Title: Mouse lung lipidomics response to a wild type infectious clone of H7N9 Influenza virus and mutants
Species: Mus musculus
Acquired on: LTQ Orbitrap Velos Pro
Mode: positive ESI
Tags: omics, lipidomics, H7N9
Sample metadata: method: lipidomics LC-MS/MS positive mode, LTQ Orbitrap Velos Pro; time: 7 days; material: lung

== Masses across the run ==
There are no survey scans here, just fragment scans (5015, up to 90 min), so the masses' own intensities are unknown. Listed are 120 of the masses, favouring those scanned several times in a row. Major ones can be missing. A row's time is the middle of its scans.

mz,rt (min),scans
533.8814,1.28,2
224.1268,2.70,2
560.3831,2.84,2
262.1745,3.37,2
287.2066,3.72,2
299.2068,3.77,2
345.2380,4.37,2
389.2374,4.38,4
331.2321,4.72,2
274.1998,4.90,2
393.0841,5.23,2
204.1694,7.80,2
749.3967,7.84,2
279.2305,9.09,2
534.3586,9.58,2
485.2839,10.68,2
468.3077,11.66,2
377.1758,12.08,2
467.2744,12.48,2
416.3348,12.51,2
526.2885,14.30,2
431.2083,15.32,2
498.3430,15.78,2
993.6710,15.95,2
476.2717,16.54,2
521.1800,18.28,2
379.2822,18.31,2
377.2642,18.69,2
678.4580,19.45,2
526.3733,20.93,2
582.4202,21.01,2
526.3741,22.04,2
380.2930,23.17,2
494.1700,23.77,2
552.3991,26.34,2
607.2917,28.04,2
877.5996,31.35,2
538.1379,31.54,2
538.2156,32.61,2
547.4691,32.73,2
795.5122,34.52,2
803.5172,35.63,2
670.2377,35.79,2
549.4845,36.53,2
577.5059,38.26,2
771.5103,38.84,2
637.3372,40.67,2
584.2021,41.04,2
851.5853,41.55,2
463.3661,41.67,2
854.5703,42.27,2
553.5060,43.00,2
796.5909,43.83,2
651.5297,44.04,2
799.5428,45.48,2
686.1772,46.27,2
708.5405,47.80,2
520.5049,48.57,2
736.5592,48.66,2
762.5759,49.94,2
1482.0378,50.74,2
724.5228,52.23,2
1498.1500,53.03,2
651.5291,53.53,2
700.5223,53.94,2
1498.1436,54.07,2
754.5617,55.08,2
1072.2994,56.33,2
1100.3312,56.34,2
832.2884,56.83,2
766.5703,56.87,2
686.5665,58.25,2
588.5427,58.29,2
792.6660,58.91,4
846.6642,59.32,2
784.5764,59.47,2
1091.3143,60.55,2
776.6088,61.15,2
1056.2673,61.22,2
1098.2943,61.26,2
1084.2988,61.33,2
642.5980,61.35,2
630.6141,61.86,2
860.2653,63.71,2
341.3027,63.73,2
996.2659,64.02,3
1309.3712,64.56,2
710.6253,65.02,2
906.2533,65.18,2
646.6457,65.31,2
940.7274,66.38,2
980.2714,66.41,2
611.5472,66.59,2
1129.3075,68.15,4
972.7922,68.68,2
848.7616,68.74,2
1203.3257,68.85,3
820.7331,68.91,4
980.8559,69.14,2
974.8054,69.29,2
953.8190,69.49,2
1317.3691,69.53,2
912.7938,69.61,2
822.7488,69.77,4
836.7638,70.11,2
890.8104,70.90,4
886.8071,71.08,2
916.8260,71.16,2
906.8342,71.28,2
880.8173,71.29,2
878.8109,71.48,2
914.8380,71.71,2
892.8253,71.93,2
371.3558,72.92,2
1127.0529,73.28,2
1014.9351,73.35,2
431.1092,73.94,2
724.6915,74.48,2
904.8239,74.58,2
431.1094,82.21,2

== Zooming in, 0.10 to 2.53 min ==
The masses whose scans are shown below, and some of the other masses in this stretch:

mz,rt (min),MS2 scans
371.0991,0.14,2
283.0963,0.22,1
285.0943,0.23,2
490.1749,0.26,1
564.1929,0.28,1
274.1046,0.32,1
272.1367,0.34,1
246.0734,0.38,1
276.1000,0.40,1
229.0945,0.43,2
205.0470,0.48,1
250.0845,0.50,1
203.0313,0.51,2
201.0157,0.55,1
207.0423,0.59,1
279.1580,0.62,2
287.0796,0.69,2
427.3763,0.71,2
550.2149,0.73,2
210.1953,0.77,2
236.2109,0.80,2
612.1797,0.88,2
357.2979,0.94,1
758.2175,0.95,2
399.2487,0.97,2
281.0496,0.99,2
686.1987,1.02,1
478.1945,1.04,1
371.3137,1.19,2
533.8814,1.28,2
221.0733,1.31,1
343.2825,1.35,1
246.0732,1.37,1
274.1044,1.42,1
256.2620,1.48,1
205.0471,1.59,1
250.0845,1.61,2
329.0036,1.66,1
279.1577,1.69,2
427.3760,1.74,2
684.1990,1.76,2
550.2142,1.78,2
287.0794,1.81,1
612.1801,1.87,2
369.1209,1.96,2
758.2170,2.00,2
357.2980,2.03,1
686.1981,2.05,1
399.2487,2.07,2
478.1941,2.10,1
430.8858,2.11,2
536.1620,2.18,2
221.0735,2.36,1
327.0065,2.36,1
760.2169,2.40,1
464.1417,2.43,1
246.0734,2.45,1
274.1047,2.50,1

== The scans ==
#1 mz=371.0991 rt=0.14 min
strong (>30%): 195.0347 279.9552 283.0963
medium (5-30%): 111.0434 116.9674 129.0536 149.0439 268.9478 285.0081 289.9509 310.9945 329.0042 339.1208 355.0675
Low-mass fragments fit 149.0439 C5H9O5+, 111.0434 C6H7O2+. No confident formula. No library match.

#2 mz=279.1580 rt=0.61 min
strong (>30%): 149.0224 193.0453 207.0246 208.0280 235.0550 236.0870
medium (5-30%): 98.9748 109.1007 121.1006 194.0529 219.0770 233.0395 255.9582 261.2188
Best ion formula, uncertain: C16H23O4+. A better scan would help confirm this.

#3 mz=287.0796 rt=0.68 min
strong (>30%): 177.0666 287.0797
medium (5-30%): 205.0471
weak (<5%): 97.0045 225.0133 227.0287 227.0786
Tentative formulas, best first: C9H21O6P2+, score 0.17. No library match.

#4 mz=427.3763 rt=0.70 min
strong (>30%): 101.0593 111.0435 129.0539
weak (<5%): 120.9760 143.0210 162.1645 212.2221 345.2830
Likely formula C26H50O4 ([M+H]+, ion C26H51O4+). Likely class: Fatty Acyls.
Possible structures for C26H50O4 [M+H]+ (probability): 0.21 bis(8-methylnonyl) hexanedioate, CC(C)CCCCCCCOC(=O)CCCCC(=O)OCCCCCCCC(C)C | 0.08 didecyl hexanedioate, CCCCCCCCCCOC(=O)CCCCC(=O)OCCCCCCCCCC | 0.03 bis(5-methyl-2-propan-2-ylhexyl) hexanedioate, CC(C)CCC(COC(=O)CCCCC(=O)OCC(CCC(C)C)C(C)C)C(C)C | 0.68 something else
Fragment ions: 129.0539: C6H9O3+ | 111.0435: C6H7O2+ | 101.0593: C5H9O2+

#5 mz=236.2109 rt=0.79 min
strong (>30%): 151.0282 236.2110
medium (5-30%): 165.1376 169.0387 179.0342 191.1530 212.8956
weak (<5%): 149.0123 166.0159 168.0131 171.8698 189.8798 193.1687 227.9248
Mass differences fit C2H7N to 191.1530. Low-mass fragments fit 165.1376 C10H17N2+. No confident formula. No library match.

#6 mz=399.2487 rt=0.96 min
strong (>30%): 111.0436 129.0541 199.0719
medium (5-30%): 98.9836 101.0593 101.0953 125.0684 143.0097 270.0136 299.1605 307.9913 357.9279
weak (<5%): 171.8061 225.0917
Likely Tri(butoxyethyl)phosphate, CCCCOCCOP(=O)(OCCOCCCC)OCCOCCCC or a close isomer (C18H39O7P, [M+H]+). Likely class: Organic phosphoric acids and derivatives.
Possible structures for C18H39O7P [M+H]+ (probability): 0.42 Tri(butoxyethyl)phosphate, CCCCOCCOP(=O)(OCCOCCCC)OCCOCCCC | 0.58 something else
Fragment ions: 299.1605: C12H28O6P+ | 199.0719: C6H16O5P+ | 143.0097: C2H8O5P+ | 129.0541: C6H9O3+ | 111.0436: C6H7O2+ | 101.0953: C6H13O+ | 101.0593: C5H9O2+ | 98.9836: H4O4P+

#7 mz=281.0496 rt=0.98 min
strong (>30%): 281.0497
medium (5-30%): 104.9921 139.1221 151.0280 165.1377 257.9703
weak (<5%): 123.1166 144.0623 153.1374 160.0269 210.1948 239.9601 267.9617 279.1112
No confident formula. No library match.

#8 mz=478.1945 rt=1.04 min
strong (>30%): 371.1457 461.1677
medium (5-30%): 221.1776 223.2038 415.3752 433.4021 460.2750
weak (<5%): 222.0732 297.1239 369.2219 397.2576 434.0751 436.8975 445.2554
Best ion formula, uncertain: C26H28N3O6+.
Fragment ions: 461.1677: C26H25N2O6+ loss of NH3

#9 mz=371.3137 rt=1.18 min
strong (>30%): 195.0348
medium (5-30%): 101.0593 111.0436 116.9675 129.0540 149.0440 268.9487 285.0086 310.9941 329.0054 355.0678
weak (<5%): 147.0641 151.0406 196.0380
Ion formula C22H43O4+; adduct and structure open. Much of the strong signal is not assigned to this ion.

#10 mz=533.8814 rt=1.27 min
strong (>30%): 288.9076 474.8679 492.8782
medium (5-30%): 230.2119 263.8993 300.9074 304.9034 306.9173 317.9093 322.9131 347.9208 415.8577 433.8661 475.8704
Likely inorganic or metal-containing ion.

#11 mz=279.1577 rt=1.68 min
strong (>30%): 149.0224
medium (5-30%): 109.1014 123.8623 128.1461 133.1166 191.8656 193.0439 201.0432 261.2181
Likely formula C16H22O4 ([M+H]+, ion C16H23O4+). Likely class: Benzene and substituted derivatives.
Possible structures for C16H22O4 [M+H]+ (probability): 0.30 Dibutyl phthalate, CCCCOC(=O)c1ccccc1C(=O)OCCCC | 0.05 Diisobutyl phthalate, CC(C)COC(=O)c1ccccc1C(=O)OCC(C)C | 0.04 Octyl hydrogen phthalate, CCCCCCCCOC(=O)c1ccccc1C(=O)O | 0.61 something else
Fragment ions: 149.0224: C8H5O3+ | 109.1014: C8H13+

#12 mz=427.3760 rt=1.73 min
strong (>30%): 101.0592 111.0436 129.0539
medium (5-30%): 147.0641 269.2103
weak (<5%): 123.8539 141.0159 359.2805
Likely formula C26H50O4 ([M+H]+, ion C26H51O4+). Likely class: Fatty Acyls.
Possible structures for C26H50O4 [M+H]+ (probability): 0.21 bis(8-methylnonyl) hexanedioate, CC(C)CCCCCCCOC(=O)CCCCC(=O)OCCCCCCCC(C)C | 0.08 didecyl hexanedioate, CCCCCCCCCCOC(=O)CCCCC(=O)OCCCCCCCCCC | 0.03 bis(5-methyl-2-propan-2-ylhexyl) hexanedioate, CC(C)CCC(COC(=O)CCCCC(=O)OCC(CCC(C)C)C(C)C)C(C)C | 0.68 something else
Fragment ions: 269.2103: C16H29O3+ | 147.0641: C6H11O4+ | 129.0539: C6H9O3+ | 111.0436: C6H7O2+ | 101.0592: C5H9O2+

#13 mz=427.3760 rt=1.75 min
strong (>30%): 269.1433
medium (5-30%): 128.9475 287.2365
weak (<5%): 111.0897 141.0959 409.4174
Ion formula C26H51O4+; adduct and structure open. A better scan would help confirm this. Much of the strong signal is not assigned to this ion.

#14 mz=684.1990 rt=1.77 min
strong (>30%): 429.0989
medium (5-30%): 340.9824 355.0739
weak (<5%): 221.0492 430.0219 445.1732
Likely siloxane background ion. A better scan would help confirm this.

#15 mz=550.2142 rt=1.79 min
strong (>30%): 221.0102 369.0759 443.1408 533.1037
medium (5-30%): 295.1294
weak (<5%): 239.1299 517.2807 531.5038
Likely siloxane background ion. A better scan would help confirm this.

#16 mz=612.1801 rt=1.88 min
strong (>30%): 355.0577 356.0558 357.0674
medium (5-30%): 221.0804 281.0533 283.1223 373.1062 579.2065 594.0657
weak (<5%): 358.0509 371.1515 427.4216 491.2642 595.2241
Likely siloxane background ion. A better scan would help confirm this.

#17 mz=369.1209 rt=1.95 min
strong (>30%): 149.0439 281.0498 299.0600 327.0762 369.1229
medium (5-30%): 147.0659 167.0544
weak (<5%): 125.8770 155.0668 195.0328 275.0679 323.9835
Low-mass fragments fit 149.0439 C5H9O5+, 147.0659 C7H7N4+. No confident formula. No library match.

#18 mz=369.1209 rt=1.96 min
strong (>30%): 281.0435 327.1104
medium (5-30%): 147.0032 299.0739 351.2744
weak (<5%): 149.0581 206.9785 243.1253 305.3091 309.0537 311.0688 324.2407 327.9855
Likely siloxane background ion. A better scan would help confirm this.

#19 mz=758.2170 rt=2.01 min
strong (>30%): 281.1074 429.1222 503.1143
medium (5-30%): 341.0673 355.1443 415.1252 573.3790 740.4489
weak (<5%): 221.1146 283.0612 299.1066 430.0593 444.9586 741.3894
Likely siloxane background ion. A better scan would help confirm this.

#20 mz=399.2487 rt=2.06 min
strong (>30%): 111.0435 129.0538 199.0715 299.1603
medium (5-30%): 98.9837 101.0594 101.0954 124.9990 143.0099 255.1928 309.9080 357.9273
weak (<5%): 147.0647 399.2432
Likely Tri(butoxyethyl)phosphate, CCCCOCCOP(=O)(OCCOCCCC)OCCOCCCC or a close isomer (C18H39O7P, [M+H]+). Likely class: Organic phosphoric acids and derivatives.
Possible structures for C18H39O7P [M+H]+ (probability): 0.43 Tri(butoxyethyl)phosphate, CCCCOCCOP(=O)(OCCOCCCC)OCCOCCCC | 0.57 something else
Fragment ions: 299.1603: C12H28O6P+ | 199.0715: C6H16O5P+ | 147.0647: C6H11O4+ | 143.0099: C2H8O5P+ | 129.0538: C6H9O3+ | 124.9990: C2H6O4P+ | 111.0435: C6H7O2+ | 101.0954: C6H13O+ | 101.0594: C5H9O2+ | 98.9837: H4O4P+

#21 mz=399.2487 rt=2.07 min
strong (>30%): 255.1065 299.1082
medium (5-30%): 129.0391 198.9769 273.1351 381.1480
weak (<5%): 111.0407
Ion formula C18H40O7P+; adduct and structure open. A better scan would help confirm this. Much of the strong signal is not assigned to this ion.

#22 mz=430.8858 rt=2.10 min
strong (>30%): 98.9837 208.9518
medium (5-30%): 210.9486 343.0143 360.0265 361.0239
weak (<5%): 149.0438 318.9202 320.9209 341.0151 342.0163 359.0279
Likely inorganic or metal-containing ion.

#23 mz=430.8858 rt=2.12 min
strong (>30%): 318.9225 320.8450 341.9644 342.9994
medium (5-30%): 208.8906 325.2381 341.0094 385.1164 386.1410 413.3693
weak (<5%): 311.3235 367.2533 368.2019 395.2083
Likely inorganic or metal-containing ion. A better scan would help confirm this.

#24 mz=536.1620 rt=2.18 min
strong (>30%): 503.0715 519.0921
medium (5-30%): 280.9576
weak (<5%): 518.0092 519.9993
Likely siloxane background ion. A better scan would help confirm this.

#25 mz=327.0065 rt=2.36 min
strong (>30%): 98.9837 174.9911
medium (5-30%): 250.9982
Best ion formula, uncertain: C9H19Cl3O4P+.
Possible structures for C9H18Cl3O4P [M+H]+ (probability): 0.22 Tris(2-chloropropyl) phosphate, CC(Cl)COP(=O)(OCC(C)Cl)OCC(C)Cl | 0.17 Tris(1-chloro-2-propyl)phosphate, CC(CCl)OP(=O)(OC(C)CCl)OC(C)CCl | 0.06 bis(1-chloropropan-2-yl) 2-chloropropyl phosphate, CC(Cl)COP(=O)(OC(C)CCl)OC(C)CCl | 0.04 1-chloropropan-2-yl bis(2-chloropropyl) phosphate, CC(Cl)COP(=O)(OCC(C)Cl)OC(C)CCl | 0.04 Tris(3-chloropropyl) phosphate, O=P(OCCCCl)(OCCCCl)OCCCCl | 0.47 something else

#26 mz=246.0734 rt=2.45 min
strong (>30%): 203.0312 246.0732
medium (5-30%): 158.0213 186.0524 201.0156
Mass differences fit C2H7N to 201.0156, C2H4O2 to 186.0524. No confident formula. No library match.

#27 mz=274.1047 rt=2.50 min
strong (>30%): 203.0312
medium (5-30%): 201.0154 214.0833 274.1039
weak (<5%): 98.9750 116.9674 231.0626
No confident formula. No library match.

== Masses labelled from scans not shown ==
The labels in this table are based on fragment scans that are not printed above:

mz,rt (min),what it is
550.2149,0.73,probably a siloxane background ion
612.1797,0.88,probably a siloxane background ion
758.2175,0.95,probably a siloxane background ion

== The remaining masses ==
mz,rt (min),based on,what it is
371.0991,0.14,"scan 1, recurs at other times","unlabelled (perhaps background, or a peak's tail)"
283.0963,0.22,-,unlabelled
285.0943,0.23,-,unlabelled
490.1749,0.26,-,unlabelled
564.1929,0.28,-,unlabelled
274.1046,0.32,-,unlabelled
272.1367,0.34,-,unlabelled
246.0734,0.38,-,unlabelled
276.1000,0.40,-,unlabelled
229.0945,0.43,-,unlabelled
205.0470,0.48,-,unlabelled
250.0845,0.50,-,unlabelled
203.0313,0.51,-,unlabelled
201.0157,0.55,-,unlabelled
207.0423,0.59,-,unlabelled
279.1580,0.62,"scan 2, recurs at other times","tentatively C16H23O4+ (perhaps background, or a peak's tail)"
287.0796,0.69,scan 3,unlabelled
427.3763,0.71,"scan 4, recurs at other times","probably C26H50O4 [M+H]+ (perhaps background, or a peak's tail)"
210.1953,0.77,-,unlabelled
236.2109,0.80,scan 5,unlabelled
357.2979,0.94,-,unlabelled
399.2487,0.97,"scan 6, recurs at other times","likely Tri(butoxyethyl)phosphate or an isomer, C18H39O7P [M+H]+, usually a lab contaminant (perhaps background, or a peak's tail)"
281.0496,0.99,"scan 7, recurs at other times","unlabelled (perhaps background, or a peak's tail)"
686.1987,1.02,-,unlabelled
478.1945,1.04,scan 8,tentatively C26H28N3O6+
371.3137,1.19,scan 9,probably C22H43O4+ (the spectrum may be mixed)
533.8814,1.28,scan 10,probably an inorganic or metal-containing ion
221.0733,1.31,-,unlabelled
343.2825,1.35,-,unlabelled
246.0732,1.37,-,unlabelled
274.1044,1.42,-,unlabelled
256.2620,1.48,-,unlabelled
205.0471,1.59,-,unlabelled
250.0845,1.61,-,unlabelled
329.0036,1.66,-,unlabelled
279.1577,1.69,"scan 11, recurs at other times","probably C16H22O4 [M+H]+ (perhaps background, or a peak's tail)"
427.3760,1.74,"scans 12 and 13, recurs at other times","probably C26H50O4 [M+H]+ (perhaps background, or a peak's tail)"
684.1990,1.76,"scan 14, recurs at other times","probably a siloxane background ion (perhaps background, or a peak's tail)"
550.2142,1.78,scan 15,probably a siloxane background ion
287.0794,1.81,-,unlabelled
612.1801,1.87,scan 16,probably a siloxane background ion
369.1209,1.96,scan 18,probably a siloxane background ion
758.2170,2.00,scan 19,probably a siloxane background ion
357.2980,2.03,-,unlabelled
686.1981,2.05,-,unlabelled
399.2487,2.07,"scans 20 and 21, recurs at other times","likely Tri(butoxyethyl)phosphate or an isomer, C18H39O7P [M+H]+, usually a lab contaminant (perhaps background, or a peak's tail)"
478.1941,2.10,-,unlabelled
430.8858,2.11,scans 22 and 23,probably an inorganic or metal-containing ion
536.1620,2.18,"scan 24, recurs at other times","probably a siloxane background ion (perhaps background, or a peak's tail)"
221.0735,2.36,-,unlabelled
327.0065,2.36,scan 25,tentatively C9H19Cl3O4P+
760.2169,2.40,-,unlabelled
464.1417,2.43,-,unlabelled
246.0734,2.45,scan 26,unlabelled
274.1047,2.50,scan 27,unlabelled